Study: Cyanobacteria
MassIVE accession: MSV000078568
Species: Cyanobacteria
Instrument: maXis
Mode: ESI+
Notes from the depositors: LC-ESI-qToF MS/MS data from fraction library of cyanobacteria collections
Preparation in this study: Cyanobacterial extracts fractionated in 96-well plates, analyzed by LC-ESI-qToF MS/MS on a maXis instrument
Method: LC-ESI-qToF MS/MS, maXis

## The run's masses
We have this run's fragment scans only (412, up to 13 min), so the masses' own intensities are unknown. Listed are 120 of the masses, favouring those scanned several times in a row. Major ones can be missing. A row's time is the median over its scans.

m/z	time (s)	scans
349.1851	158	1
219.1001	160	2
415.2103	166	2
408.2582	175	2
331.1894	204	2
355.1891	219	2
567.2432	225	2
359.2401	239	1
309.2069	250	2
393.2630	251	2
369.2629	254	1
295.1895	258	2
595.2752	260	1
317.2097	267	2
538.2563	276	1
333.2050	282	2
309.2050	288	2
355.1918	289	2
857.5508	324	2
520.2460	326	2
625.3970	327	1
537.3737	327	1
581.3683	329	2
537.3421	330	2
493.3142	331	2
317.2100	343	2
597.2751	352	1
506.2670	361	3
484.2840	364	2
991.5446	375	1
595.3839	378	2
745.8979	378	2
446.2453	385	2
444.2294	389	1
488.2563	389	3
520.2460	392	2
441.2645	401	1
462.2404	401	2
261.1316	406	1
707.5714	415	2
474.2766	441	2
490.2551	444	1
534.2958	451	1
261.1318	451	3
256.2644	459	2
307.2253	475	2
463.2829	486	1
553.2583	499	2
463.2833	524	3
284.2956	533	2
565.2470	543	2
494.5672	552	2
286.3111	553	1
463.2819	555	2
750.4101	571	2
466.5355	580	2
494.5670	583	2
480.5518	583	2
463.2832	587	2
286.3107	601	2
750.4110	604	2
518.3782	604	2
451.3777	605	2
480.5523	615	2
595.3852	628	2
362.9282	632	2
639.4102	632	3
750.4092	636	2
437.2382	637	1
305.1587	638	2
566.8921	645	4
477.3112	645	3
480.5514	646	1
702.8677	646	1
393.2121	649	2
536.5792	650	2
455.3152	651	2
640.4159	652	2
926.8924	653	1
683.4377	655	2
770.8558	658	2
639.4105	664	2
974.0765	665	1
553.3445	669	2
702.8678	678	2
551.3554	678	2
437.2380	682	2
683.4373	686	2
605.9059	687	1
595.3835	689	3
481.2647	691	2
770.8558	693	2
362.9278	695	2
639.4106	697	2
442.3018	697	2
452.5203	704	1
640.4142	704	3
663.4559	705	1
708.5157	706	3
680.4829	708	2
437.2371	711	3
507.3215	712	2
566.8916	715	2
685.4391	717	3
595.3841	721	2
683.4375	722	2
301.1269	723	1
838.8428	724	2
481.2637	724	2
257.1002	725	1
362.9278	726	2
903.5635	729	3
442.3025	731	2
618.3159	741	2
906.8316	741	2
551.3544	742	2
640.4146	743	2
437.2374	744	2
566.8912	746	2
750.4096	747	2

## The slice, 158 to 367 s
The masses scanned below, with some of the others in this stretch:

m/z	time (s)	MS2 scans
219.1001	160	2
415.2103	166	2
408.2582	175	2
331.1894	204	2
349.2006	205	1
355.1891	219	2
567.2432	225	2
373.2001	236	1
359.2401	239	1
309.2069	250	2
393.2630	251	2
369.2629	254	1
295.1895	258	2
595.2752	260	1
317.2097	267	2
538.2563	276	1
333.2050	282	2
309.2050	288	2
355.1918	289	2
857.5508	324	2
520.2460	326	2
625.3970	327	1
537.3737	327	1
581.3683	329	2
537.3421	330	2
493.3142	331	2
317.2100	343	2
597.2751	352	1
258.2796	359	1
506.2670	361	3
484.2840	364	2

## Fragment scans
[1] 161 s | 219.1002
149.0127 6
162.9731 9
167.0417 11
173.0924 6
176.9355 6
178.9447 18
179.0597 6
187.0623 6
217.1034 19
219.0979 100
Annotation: Ion formula C11H16NaO3+; adduct and structure open. Another ion of the same compound would help confirm this.

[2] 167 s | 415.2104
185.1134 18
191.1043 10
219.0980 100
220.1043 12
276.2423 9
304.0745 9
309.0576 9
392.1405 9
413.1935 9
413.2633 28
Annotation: Ion formula C22H32NaO6+; adduct and structure open. A better scan would help confirm this.
Fragment ions:
  219.0980: C11H16NaO3+
  185.1134: C8H18NaO3+

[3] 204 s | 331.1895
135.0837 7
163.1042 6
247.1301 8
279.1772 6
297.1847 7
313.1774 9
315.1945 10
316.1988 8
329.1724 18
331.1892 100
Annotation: Tentative composition C20H27O4+.

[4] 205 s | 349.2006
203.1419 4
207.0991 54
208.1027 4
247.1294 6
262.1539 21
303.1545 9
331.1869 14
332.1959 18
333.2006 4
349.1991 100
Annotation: C18H30NaO5+; most likely C18H30O5 as [M+Na]+. No structure assigned.
Fragment ions:
  349.1991: C18H30NaO5+ (precursor)
  331.1869: C18H28NaO4+
  303.1545: C16H24NaO4+
  247.1294: C13H20NaO3+

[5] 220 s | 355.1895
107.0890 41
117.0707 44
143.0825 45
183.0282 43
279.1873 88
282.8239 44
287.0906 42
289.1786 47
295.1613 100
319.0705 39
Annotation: Tentative composition C20H28NaO4+. A better scan would help confirm this.

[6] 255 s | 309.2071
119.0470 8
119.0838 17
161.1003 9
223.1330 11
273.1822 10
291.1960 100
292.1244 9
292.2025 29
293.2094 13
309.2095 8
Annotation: Tentative composition C18H29O4+.
Fragment ions:
  309.2095: C18H29O4+ (precursor)
  291.1960: C18H27O3+
  273.1822: C18H25O2+
  223.1330: C13H19O3+
  119.0838: C9H11+

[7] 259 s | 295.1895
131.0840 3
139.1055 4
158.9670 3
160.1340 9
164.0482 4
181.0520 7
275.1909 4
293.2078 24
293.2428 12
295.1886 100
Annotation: Tentative composition C17H27O4+. A better scan would help confirm this.

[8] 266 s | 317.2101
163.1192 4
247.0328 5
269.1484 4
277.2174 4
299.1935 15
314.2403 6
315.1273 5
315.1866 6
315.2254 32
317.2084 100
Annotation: Tentative composition C20H29O3+. A better scan would help confirm this.

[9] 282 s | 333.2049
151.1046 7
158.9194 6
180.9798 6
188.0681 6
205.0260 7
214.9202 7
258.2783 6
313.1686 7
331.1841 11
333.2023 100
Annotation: Tentative composition C18H30NaO4+. Another ion of the same compound would help confirm this.

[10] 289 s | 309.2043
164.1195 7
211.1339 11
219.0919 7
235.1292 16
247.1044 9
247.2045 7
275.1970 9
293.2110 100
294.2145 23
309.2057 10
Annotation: Ion formula C16H30NaO4+; adduct and structure open. A better scan would help confirm this.

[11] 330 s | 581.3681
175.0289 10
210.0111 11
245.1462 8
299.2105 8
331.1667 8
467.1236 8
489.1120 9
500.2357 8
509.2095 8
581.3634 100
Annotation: Tentative composition C30H54NaO9+. Another ion of the same compound would help confirm this.

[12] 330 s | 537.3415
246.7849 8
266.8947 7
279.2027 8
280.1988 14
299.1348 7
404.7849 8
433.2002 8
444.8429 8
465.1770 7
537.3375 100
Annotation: Tentative composition C28H50NaO8+. A better scan would help confirm this.

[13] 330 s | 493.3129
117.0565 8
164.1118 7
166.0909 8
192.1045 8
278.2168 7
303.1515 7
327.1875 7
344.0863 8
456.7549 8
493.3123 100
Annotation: Ion formula C26H46NaO7+; adduct and structure open. Another ion of the same compound would help confirm this.

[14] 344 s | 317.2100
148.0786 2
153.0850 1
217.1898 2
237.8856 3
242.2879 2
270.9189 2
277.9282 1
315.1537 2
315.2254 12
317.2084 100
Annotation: Tentative composition C20H29O3+. A better scan would help confirm this.

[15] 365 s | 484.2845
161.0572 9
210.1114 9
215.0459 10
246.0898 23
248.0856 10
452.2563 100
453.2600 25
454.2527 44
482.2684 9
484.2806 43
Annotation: Tentative composition C26H43ClNO5+.
Fragment ions:
  484.2806: C26H43ClNO5+ (precursor)
  452.2563: C25H39ClNO4+
  248.0856: C14H15ClNO+
  215.0459: C10H12ClO3+
  210.1114: C11H16NO3+
Chance of each structure for C26H42ClNO5 [M+H]+:
  0.38 Malyngamide I, CCCCCCCC(CC=CCCC(=O)N(C)CC(=CCl)C12OC1CC(O)C(C)C2=O)OC
  0.62 other

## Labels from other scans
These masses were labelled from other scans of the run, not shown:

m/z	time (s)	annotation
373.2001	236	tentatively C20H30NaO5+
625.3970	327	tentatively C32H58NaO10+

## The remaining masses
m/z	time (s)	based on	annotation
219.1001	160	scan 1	probably C11H16NaO3+
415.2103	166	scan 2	probably C22H32NaO6+
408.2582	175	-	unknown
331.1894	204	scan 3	tentatively C20H27O4+
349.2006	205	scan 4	probably C18H30O5 [M+Na]+
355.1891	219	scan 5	tentatively C20H28NaO4+
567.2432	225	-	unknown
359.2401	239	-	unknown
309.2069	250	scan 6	tentatively C18H29O4+
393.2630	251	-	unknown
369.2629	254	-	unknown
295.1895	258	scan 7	tentatively C17H27O4+
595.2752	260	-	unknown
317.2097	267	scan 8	tentatively C20H29O3+
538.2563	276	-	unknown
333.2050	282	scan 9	tentatively C18H30NaO4+
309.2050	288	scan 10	probably C16H30NaO4+
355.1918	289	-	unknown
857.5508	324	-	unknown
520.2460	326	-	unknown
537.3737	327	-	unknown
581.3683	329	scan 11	tentatively C30H54NaO9+
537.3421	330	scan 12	tentatively C28H50NaO8+
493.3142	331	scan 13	probably C26H46NaO7+
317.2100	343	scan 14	tentatively C20H29O3+
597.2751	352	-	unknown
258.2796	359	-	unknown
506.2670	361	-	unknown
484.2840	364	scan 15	tentatively C26H43ClNO5+